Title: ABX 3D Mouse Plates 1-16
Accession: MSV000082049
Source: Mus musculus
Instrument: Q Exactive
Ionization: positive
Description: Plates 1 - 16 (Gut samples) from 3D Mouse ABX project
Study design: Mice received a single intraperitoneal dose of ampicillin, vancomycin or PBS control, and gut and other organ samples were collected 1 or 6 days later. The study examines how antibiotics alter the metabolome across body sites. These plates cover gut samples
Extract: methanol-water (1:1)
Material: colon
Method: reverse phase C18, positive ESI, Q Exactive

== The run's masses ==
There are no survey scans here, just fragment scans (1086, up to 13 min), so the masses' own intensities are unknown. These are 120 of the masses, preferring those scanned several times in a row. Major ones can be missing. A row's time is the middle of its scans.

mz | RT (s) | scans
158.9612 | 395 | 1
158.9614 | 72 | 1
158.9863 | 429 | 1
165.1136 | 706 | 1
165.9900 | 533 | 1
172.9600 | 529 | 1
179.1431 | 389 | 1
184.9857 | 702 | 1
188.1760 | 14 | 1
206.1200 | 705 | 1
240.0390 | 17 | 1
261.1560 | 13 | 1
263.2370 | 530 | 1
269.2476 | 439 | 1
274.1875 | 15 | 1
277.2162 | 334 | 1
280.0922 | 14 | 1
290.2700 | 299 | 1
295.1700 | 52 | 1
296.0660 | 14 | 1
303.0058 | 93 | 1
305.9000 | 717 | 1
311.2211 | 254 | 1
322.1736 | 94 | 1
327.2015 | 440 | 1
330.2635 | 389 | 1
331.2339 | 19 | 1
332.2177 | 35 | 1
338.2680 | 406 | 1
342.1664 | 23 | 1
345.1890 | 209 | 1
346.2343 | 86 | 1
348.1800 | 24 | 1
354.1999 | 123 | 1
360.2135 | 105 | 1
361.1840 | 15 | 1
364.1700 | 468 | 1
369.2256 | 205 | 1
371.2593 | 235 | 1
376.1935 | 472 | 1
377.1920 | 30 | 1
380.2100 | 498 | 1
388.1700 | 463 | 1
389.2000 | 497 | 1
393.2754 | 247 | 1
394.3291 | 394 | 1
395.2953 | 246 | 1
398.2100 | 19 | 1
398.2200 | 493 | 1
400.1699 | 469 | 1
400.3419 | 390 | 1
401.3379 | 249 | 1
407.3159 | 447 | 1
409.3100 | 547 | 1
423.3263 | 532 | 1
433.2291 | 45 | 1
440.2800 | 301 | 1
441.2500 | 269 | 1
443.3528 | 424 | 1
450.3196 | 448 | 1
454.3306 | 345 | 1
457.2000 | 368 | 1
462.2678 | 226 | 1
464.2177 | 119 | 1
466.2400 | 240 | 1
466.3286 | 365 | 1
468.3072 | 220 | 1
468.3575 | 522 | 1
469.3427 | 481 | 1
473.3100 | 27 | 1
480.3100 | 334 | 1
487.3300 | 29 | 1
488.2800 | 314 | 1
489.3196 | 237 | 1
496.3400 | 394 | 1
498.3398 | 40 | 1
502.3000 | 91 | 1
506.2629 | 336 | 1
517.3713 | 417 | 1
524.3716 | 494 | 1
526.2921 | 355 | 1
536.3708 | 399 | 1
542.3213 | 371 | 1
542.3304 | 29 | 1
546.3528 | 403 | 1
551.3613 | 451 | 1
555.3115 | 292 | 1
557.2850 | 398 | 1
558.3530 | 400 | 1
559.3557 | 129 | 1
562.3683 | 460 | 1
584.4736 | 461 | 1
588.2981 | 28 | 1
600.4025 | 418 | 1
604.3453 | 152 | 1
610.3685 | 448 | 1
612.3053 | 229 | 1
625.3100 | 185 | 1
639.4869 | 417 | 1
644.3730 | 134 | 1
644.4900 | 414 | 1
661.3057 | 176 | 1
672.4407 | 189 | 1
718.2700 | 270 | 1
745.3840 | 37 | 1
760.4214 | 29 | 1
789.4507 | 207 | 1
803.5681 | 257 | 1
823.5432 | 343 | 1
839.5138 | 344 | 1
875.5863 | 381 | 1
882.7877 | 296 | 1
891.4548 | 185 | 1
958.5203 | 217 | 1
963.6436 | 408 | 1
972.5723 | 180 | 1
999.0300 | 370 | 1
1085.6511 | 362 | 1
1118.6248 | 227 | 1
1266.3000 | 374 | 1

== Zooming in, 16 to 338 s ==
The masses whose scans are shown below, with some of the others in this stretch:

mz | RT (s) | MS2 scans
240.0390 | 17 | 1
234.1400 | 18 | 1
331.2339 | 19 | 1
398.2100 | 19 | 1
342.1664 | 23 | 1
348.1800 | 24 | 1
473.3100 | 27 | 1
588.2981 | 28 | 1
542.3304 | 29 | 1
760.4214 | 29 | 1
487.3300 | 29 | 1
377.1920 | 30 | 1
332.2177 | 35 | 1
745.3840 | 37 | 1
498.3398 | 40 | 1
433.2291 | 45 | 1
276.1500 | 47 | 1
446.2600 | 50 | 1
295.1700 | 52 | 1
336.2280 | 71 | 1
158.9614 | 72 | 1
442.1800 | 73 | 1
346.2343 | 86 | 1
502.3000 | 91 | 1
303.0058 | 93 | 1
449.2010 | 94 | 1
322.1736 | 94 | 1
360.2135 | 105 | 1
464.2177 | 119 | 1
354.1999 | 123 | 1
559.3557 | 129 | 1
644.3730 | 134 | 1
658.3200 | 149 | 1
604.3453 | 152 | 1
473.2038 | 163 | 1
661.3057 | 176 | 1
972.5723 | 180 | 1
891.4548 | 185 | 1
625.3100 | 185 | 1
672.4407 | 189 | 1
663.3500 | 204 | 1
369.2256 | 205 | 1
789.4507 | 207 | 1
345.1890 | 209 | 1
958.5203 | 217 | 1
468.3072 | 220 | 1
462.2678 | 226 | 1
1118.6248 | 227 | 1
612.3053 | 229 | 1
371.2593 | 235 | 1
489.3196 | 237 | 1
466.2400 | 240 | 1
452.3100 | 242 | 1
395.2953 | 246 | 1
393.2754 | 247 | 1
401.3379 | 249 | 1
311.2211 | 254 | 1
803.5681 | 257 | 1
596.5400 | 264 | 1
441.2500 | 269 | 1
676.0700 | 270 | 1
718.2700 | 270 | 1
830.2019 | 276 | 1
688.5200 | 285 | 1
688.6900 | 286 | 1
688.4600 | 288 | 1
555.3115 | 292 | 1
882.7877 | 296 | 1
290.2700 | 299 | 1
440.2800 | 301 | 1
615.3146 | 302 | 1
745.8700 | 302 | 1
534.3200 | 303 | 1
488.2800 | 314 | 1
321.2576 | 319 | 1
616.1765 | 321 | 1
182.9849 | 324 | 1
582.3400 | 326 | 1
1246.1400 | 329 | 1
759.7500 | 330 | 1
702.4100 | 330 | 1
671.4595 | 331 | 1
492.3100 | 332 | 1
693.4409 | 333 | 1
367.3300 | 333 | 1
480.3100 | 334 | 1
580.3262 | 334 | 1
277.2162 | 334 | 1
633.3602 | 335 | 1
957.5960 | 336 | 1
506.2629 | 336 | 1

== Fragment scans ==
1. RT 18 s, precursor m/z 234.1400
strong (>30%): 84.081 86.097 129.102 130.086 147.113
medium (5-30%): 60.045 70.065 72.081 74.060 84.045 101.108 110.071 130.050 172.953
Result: Fragments with one fitting formula: 129.102 C6H13N2O+, 101.108 C5H13N2+.

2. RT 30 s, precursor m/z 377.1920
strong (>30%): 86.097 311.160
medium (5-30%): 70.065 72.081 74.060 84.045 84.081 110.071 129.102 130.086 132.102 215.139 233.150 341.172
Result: Tentative composition C16H29N2O8+.
Peak formulas, by exact mass: 341.172 C16H25N2O6+ (2 H2O lost); 311.160 C15H23N2O5+; 233.150 C10H21N2O4+; 215.139 C10H19N2O3+; 132.102 C6H14NO2+; 130.086 C6H12NO2+; 129.102 C6H13N2O+; 86.097 C5H12N+; 84.081 C5H10N+; 84.045 C4H6NO+; 74.060 C3H8NO+; 72.081 C4H10N+; 70.065 C4H8N+

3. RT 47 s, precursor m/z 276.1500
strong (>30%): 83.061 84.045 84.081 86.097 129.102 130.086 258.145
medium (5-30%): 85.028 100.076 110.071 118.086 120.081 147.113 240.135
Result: Fragments with one fitting formula: 147.113 C6H15N2O2+, 129.102 C6H13N2O+, 120.081 C8H10N+, 110.071 C5H8N3+, 86.097 C5H12N+, 84.081 C5H10N+, 83.061 C4H7N2+. Commonly read as 120.081 (phenylalanine immonium), 110.071 (histidine immonium), 86.097 (leucine or isoleucine immonium), though other structures fit.

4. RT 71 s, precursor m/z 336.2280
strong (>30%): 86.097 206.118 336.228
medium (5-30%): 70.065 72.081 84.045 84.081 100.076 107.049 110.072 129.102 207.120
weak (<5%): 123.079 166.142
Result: C18H30N3O3+; most likely C18H29N3O3 as [M+H]+. No structure assigned.
Candidates for C18H29N3O3 [M+H]+, with the chance of each: CC(=O)NCCCCNCCCNC(=O)CCc1ccc(O)cc1 (in silico): 15%; CC(=O)NCCCNCCCCNC(=O)CCc1ccc(O)cc1 (in silico): 3%; none of these: 82%
Peak formulas, by exact mass: 336.228 precursor; 206.118 C12H16NO2+; 129.102 C6H13N2O+; 110.072 C5H8N3+; 107.049 C7H7O+; 100.076 C5H10NO+; 86.097 C5H12N+; 84.081 C5H10N+; 84.045 C4H6NO+; 72.081 C4H10N+; 70.065 C4H8N+

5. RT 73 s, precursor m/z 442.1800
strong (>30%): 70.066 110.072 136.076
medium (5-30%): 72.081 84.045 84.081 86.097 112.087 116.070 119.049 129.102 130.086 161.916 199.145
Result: Ranked ion formulas (unconfirmed): C23H28N3O4S+, score 0.57. If right, neutral C23H27N3O4S, [M+H]+. Assuming C23H28N3O4S+: assigned product ions: 199.145 C10H19N2O2+, 136.076 C8H10NO+, 130.086 C6H12NO2+, 129.102 C6H13N2O+, 119.049 C8H7O+, 116.070 C5H10NO2+, 112.087 C5H10N3+, 110.072 C5H8N3+, 86.097 C5H12N+, 84.081 C5H10N+, 84.045 C4H6NO+, 72.081 C4H10N+, 70.066 C4H8N+.

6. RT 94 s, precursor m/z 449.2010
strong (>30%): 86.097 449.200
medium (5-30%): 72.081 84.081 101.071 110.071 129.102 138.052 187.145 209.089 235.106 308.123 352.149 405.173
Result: C19H30N4NaO7+; most likely C19H30N4O7 as [M+Na]+. No structure assigned.
Peak formulas, by exact mass: 449.200 precursor; 352.149 C14H23N3NaO6+ (C5H7NO lost); 308.123 C12H19N3NaO5+; 235.106 C10H16N2NaO3+; 209.089 C8H14N2NaO3+; 187.145 C9H19N2O2+; 138.052 C5H9NNaO2+; 129.102 C6H13N2O+; 110.071 C5H8N3+; 101.071 C4H9N2O+; 86.097 C5H12N+; 84.081 C5H10N+; 72.081 C4H10N+

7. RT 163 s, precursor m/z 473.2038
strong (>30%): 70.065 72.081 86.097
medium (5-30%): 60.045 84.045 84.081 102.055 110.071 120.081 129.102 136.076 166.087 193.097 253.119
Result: Ion formula C23H29N4O7+; adduct and structure open. This ion alone may not settle the call.
Peak formulas, by exact mass: 253.119 C12H17N2O4+; 193.097 C10H13N2O2+; 166.087 C9H12NO2+; 136.076 C8H10NO+; 129.102 C6H13N2O+; 120.081 C8H10N+; 110.071 C5H8N3+; 102.055 C4H8NO2+; 86.097 C5H12N+; 84.081 C5H10N+; 84.045 C4H6NO+; 72.081 C4H10N+; 70.065 C4H8N+; 60.045 C2H6NO+

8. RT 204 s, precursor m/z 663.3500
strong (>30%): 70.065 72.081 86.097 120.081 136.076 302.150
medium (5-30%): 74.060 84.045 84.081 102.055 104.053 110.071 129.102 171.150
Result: Ion formula C35H47N6O7+; adduct and structure open. Likely class: Polypeptides. A better scan would help confirm this.
Peak formulas, by exact mass: 302.150 C16H20N3O3+; 171.150 C9H19N2O+; 136.076 C8H10NO+; 129.102 C6H13N2O+; 120.081 C8H10N+; 110.071 C5H8N3+; 102.055 C4H8NO2+; 86.097 C5H12N+; 84.081 C5H10N+; 84.045 C4H6NO+; 74.060 C3H8NO+; 72.081 C4H10N+; 70.065 C4H8N+

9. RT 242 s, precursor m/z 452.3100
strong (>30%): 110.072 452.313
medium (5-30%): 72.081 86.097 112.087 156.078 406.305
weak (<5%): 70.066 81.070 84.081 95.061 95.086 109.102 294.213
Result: C24H42N3O5+; most likely C24H41N3O5 as [M+H]+. No structure assigned.
Candidates for C24H41N3O5 [M+H]+, with the chance of each: O=C(O)CCCCCCCCCCCCCCCCC(=O)NC(Cc1cnc[nH]1)C(=O)O (in silico): 12%; O=C(CCCCCCCC1OC1CCCCCCCCO)NC(Cc1cnc[nH]1)C(=O)O (in silico): 4%; none of these: 84%
Peak formulas, by exact mass: 452.313 precursor; 406.305 C23H40N3O3+ (CH2O2 lost); 156.078 C6H10N3O2+; 112.087 C5H10N3+; 110.072 C5H8N3+; 109.102 C8H13+; 95.086 C7H11+; 95.061 C5H7N2+; 86.097 C5H12N+; 84.081 C5H10N+; 81.070 C6H9+; 72.081 C4H10N+; 70.066 C4H8N+

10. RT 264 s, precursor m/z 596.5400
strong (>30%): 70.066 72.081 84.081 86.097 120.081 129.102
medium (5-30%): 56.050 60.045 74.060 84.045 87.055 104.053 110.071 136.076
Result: Ranked ion formulas (unconfirmed): C40H70NO2+, score 0.71. Assuming C40H70NO2+: fragment formulas: 136.076 C8H10NO+, 120.081 C8H10N+, 86.097 C5H12N+, 84.081 C5H10N+, 84.045 C4H6NO+, 74.060 C3H8NO+, 72.081 C4H10N+, 70.066 C4H8N+, 60.045 C2H6NO+, 56.050 C3H6N+.

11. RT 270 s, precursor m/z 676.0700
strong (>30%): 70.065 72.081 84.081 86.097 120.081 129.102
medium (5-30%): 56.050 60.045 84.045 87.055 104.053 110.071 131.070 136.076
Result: Fragments with one fitting formula: 136.076 C8H10NO+, 131.070 C6H11O3+, 129.102 C6H13N2O+, 120.081 C8H10N+, 110.071 C5H8N3+, 87.055 C3H7N2O+, 86.097 C5H12N+, 84.081 C5H10N+, 84.045 C4H6NO+, 72.081 C4H10N+, 70.065 C4H8N+, 60.045 C2H6NO+, 56.050 C3H6N+. Commonly read as 136.076 (tyrosine immonium), 120.081 (phenylalanine immonium), 110.071 (histidine immonium), though other structures fit.

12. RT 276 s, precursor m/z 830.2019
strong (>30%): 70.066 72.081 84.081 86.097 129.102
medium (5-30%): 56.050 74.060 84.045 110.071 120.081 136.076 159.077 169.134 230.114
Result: Fragments with one fitting formula: 169.134 C9H17N2O+, 159.077 C6H11N2O3+, 136.076 C8H10NO+, 129.102 C6H13N2O+, 120.081 C8H10N+, 110.071 C5H8N3+, 86.097 C5H12N+, 84.081 C5H10N+, 84.045 C4H6NO+, 74.060 C3H8NO+, 72.081 C4H10N+, 70.066 C4H8N+, 56.050 C3H6N+. Commonly read as 136.076 (tyrosine immonium), 120.081 (phenylalanine immonium), 110.071 (histidine immonium), though other structures fit.

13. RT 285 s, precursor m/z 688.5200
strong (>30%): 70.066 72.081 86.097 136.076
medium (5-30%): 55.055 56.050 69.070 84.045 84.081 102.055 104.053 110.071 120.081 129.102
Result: Fragments with one fitting formula: 136.076 C8H10NO+, 129.102 C6H13N2O+, 120.081 C8H10N+, 110.071 C5H8N3+, 102.055 C4H8NO2+, 86.097 C5H12N+, 84.081 C5H10N+, 84.045 C4H6NO+, 72.081 C4H10N+, 70.066 C4H8N+, 69.070 C5H9+, 56.050 C3H6N+, 55.055 C4H7+. Commonly read as 136.076 (tyrosine immonium), 120.081 (phenylalanine immonium), 110.071 (histidine immonium), though other structures fit.

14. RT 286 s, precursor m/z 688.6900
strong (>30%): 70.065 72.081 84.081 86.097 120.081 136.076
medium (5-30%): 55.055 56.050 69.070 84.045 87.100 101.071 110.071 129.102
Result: Fragments with one fitting formula: 136.076 C8H10NO+, 129.102 C6H13N2O+, 120.081 C8H10N+, 110.071 C5H8N3+, 101.071 C4H9N2O+, 86.097 C5H12N+, 84.081 C5H10N+, 84.045 C4H6NO+, 72.081 C4H10N+, 70.065 C4H8N+, 69.070 C5H9+, 56.050 C3H6N+, 55.055 C4H7+. Commonly read as 136.076 (tyrosine immonium), 120.081 (phenylalanine immonium), 110.071 (histidine immonium), though other structures fit.

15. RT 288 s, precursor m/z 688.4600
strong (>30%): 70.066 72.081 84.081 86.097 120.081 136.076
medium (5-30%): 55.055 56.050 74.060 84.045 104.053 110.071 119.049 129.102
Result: Fragments with one fitting formula: 136.076 C8H10NO+, 129.102 C6H13N2O+, 120.081 C8H10N+, 110.071 C5H8N3+, 86.097 C5H12N+, 84.081 C5H10N+, 84.045 C4H6NO+, 74.060 C3H8NO+, 72.081 C4H10N+, 70.066 C4H8N+, 56.050 C3H6N+, 55.055 C4H7+. Commonly read as 136.076 (tyrosine immonium), 120.081 (phenylalanine immonium), 110.071 (histidine immonium), though other structures fit.

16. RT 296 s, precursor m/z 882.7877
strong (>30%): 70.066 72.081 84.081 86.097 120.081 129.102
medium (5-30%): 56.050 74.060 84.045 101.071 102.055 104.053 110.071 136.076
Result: Fragments with one fitting formula: 136.076 C8H10NO+, 129.102 C6H13N2O+, 120.081 C8H10N+, 110.071 C5H8N3+, 102.055 C4H8NO2+, 101.071 C4H9N2O+, 86.097 C5H12N+, 84.081 C5H10N+, 84.045 C4H6NO+, 74.060 C3H8NO+, 72.081 C4H10N+, 70.066 C4H8N+, 56.050 C3H6N+. Commonly read as 136.076 (tyrosine immonium), 120.081 (phenylalanine immonium), 110.071 (histidine immonium), though other structures fit.

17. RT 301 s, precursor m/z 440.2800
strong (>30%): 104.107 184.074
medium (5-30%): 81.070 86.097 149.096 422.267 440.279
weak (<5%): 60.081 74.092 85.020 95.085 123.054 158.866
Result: C27H38NO4+ fits the precursor's mass; [M+H]+ of C27H37NO4. Structure not assigned.
Peak formulas, by exact mass: 440.279 precursor; 149.096 C10H13O+; 104.107 C5H14NO+; 95.085 C7H11+; 86.097 C5H12N+; 81.070 C6H9+; 60.081 C3H10N+

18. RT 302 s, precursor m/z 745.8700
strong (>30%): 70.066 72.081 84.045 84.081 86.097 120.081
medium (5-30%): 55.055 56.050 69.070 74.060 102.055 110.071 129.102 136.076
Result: Fragments with one fitting formula: 136.076 C8H10NO+, 129.102 C6H13N2O+, 120.081 C8H10N+, 110.071 C5H8N3+, 102.055 C4H8NO2+, 86.097 C5H12N+, 84.081 C5H10N+, 84.045 C4H6NO+, 74.060 C3H8NO+, 72.081 C4H10N+, 70.066 C4H8N+, 69.070 C5H9+, 56.050 C3H6N+, 55.055 C4H7+. Commonly read as 136.076 (tyrosine immonium), 120.081 (phenylalanine immonium), 110.071 (histidine immonium), though other structures fit.

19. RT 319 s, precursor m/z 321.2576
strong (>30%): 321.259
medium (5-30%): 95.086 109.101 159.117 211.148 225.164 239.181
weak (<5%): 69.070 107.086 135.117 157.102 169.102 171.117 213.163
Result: Tentative composition C24H33+.
Peak formulas, by exact mass: 321.259 precursor; 239.181 C18H23+ (C6H10 lost); 225.164 C17H21+ (C7H12 lost); 211.148 C16H19+; 171.117 C13H15+; 169.102 C13H13+; 159.117 C12H15+; 157.102 C12H13+; 135.117 C10H15+; 109.101 C8H13+; 107.086 C8H11+; 95.086 C7H11+; 69.070 C5H9+

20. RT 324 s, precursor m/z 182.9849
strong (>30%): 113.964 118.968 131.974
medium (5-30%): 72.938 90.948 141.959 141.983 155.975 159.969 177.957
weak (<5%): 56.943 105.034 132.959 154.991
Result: Likely inorganic or metal-containing ion.

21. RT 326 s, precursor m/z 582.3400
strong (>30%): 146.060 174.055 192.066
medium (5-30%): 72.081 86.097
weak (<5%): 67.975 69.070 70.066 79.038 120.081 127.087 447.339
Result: Tentative composition C34H48NO7+.
Peak formulas, by exact mass: 192.066 C10H10NO3+; 174.055 C10H8NO2+; 146.060 C9H8NO+; 86.097 C5H12N+; 72.081 C4H10N+; 70.066 C4H8N+

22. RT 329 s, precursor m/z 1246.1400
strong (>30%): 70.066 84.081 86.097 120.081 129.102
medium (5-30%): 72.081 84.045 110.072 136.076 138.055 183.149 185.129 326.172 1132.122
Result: Fragments with one fitting formula: 138.055 C7H8NO2+, 136.076 C8H10NO+, 129.102 C6H13N2O+, 120.081 C8H10N+, 86.097 C5H12N+, 84.081 C5H10N+, 84.045 C4H6NO+, 72.081 C4H10N+, 70.066 C4H8N+. Commonly read as 136.076 (tyrosine immonium), 120.081 (phenylalanine immonium), 86.097 (leucine or isoleucine immonium), though other structures fit.

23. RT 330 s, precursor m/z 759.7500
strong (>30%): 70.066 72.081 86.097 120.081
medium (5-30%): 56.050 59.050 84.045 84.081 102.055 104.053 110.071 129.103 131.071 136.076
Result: Fragments with one fitting formula: 136.076 C8H10NO+, 131.071 C6H11O3+, 129.103 C6H13N2O+, 120.081 C8H10N+, 110.071 C5H8N3+, 102.055 C4H8NO2+, 86.097 C5H12N+, 84.081 C5H10N+, 84.045 C4H6NO+, 72.081 C4H10N+, 70.066 C4H8N+, 59.050 C3H7O+, 56.050 C3H6N+. Commonly read as 136.076 (tyrosine immonium), 120.081 (phenylalanine immonium), 110.071 (histidine immonium), though other structures fit. Ranked ion formulas (unconfirmed): C53H95N2+, score 0.29.

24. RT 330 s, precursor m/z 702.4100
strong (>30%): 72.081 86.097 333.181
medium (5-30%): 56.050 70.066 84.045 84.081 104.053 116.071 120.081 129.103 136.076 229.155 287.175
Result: Fragments with one fitting formula: 136.076 C8H10NO+, 129.103 C6H13N2O+, 120.081 C8H10N+, 116.071 C5H10NO2+, 86.097 C5H12N+, 84.081 C5H10N+, 84.045 C4H6NO+, 72.081 C4H10N+, 70.066 C4H8N+, 56.050 C3H6N+. Commonly read as 120.081 (phenylalanine immonium), 86.097 (leucine or isoleucine immonium), 84.081 (lysine or pipecolate immonium), though other structures fit.

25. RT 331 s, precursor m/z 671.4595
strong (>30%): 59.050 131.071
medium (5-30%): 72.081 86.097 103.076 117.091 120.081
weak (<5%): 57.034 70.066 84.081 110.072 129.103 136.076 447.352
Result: Fragments with one fitting formula: 131.071 C6H11O3+, 120.081 C8H10N+, 117.091 C6H13O2+, 103.076 C5H11O2+, 86.097 C5H12N+, 72.081 C4H10N+, 59.050 C3H7O+. Ranked ion formulas (unconfirmed): C32H68N2O10P+, score 0.26; C34H63N4O9+, score 0.18.

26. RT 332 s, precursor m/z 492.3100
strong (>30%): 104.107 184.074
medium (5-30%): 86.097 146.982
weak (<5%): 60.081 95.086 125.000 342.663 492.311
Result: A weak lead: LPC 16:2, C24H46NO7P, [M+H]+.
Peak formulas, by exact mass: 492.311 precursor; 184.074 C5H15NO4P+; 104.107 C5H14NO+; 86.097 C5H12N+; 60.081 C3H10N+

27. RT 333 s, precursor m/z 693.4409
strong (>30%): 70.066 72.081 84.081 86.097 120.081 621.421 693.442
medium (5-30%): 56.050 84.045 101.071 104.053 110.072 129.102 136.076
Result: Fragments with one fitting formula: 136.076 C8H10NO+, 129.102 C6H13N2O+, 120.081 C8H10N+, 110.072 C5H8N3+, 101.071 C4H9N2O+, 86.097 C5H12N+, 84.081 C5H10N+, 84.045 C4H6NO+, 72.081 C4H10N+, 70.066 C4H8N+, 56.050 C3H6N+. Commonly read as 136.076 (tyrosine immonium), 120.081 (phenylalanine immonium), 110.072 (histidine immonium), though other structures fit.

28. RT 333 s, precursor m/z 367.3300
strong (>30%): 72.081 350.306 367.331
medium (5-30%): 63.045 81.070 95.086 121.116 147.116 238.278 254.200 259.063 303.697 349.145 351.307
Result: A weak lead: FA 18:2;O amide of putrescine, C22H42N2O2, [M+H]+.
Peak formulas, by exact mass: 367.331 precursor; 350.306 C22H40NO2+ (NH3 lost); 147.116 C11H15+; 95.086 C7H11+; 81.070 C6H9+; 72.081 C4H10N+

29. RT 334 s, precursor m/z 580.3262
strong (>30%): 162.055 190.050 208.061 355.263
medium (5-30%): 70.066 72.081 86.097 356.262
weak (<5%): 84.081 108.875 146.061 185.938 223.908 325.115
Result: Ranked ion formulas (unconfirmed): C34H46NO7+, score 0.68; C27H51NO10P+, score 0.12. Assuming C34H46NO7+: fragment formulas: 355.263 C24H35O2+, 208.061 C10H10NO4+, 190.050 C10H8NO3+, 162.055 C9H8NO2+, 146.061 C9H8NO+, 86.097 C5H12N+, 84.081 C5H10N+, 72.081 C4H10N+, 70.066 C4H8N+.

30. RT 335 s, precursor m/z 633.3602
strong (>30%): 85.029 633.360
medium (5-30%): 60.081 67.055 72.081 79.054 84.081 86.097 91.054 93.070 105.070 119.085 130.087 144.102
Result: Tentative composition C31H49N6O8+. This spectrum alone may not be enough to confirm it.
Peak formulas, by exact mass: 633.360 precursor; 144.102 C7H14NO2+; 130.087 C6H12NO2+; 119.085 C9H11+; 105.070 C8H9+; 93.070 C7H9+; 91.054 C7H7+; 86.097 C5H12N+; 85.029 C4H5O2+; 84.081 C5H10N+; 79.054 C6H7+; 72.081 C4H10N+; 67.055 C5H7+; 60.081 C3H10N+

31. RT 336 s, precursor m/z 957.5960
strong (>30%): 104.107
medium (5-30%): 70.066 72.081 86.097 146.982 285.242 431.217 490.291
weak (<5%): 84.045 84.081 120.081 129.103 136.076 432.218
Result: A weak lead: LPC 14:0, C22H46NO7P, [2M+Na]+. This ion alone may not settle the call.
Peak formulas, by exact mass: 490.291 C22H46NNaO7P+; 285.242 C17H33O3+; 146.982 C2H5NaO4P+; 120.081 C8H10N+; 104.107 C5H14NO+; 86.097 C5H12N+; 84.081 C5H10N+; 72.081 C4H10N+; 70.066 C4H8N+

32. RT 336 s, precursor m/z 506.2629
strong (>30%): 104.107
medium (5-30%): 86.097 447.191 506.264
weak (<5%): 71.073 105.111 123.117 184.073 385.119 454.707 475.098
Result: [M+K]+ of LPC 14:0, C22H46NO7P; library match, given at the level the spectrum supports.
Peak formulas, by exact mass: 506.264 precursor; 447.191 C19H37KO7P+ (C3H9N lost); 104.107 C5H14NO+; 86.097 C5H12N+

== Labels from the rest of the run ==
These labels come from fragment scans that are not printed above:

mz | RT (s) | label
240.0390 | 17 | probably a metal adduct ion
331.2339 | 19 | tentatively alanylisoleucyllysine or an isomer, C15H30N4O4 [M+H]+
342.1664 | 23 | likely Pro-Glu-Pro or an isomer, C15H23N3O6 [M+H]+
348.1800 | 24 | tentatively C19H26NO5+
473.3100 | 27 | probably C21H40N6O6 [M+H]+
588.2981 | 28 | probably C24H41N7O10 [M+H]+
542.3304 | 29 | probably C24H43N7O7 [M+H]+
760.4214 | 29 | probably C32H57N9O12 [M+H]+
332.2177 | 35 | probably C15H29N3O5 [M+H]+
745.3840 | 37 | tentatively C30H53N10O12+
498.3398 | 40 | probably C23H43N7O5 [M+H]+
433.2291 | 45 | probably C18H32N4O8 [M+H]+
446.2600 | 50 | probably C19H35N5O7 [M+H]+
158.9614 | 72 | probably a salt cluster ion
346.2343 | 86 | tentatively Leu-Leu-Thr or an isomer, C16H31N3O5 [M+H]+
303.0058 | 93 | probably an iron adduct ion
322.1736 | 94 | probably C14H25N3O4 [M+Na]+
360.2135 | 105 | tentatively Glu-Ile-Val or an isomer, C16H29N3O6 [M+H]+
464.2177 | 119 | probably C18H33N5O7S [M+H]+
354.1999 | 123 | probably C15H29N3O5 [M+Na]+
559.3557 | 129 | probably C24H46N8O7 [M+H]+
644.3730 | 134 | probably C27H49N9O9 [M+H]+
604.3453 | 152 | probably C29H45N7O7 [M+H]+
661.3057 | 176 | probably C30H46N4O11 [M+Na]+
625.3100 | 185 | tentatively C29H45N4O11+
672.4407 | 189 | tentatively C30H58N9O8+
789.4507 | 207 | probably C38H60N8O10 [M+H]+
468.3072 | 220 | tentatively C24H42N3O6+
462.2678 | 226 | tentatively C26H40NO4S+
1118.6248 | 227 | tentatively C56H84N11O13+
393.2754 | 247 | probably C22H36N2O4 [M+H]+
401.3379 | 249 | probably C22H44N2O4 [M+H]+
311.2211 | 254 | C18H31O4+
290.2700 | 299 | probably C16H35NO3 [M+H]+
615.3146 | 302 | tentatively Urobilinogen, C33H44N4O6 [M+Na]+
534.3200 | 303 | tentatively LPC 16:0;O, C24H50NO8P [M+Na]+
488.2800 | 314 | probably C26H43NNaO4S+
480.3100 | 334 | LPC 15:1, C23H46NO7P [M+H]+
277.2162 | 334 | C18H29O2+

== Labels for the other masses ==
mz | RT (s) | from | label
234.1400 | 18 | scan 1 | no label
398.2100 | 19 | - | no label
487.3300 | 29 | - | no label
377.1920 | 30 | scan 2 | tentatively C16H29N2O8+
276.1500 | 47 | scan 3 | no label
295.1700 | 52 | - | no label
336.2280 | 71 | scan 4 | probably C18H29N3O3 [M+H]+
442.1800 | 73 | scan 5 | no label
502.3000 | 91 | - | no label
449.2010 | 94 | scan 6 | probably C19H30N4O7 [M+Na]+
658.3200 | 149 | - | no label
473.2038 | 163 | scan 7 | probably C23H29N4O7+
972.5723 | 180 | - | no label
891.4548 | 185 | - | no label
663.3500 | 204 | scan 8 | probably C35H47N6O7+
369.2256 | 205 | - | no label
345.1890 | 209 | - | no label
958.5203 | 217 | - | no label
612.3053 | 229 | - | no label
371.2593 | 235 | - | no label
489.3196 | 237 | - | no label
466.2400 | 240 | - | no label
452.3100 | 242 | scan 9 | probably C24H41N3O5 [M+H]+
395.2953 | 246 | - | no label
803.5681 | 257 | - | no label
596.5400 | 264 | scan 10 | no label
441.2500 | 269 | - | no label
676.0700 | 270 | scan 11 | no label
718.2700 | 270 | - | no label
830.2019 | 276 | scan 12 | no label
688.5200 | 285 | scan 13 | no label
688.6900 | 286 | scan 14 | no label
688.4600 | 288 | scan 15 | no label
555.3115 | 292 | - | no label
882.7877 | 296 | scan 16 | no label
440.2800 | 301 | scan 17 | probably C27H37NO4 [M+H]+
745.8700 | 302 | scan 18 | no label
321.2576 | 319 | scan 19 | tentatively C24H33+
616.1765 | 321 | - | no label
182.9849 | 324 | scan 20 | probably an inorganic or metal-containing ion
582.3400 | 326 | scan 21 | tentatively C34H48NO7+
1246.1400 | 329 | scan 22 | no label
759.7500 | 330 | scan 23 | no label
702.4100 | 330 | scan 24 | no label
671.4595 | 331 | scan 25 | no label
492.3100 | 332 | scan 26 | tentatively LPC 16:2, C24H46NO7P [M+H]+
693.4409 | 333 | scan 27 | no label
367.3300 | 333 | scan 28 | tentatively FA 18:2;O amide of putrescine, C22H42N2O2 [M+H]+
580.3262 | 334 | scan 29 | no label
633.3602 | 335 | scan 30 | tentatively C31H49N6O8+
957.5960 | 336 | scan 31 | tentatively LPC 14:0, C22H46NO7P [2M+Na]+
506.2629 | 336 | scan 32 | putatively LPC 14:0, C22H46NO7P [M+K]+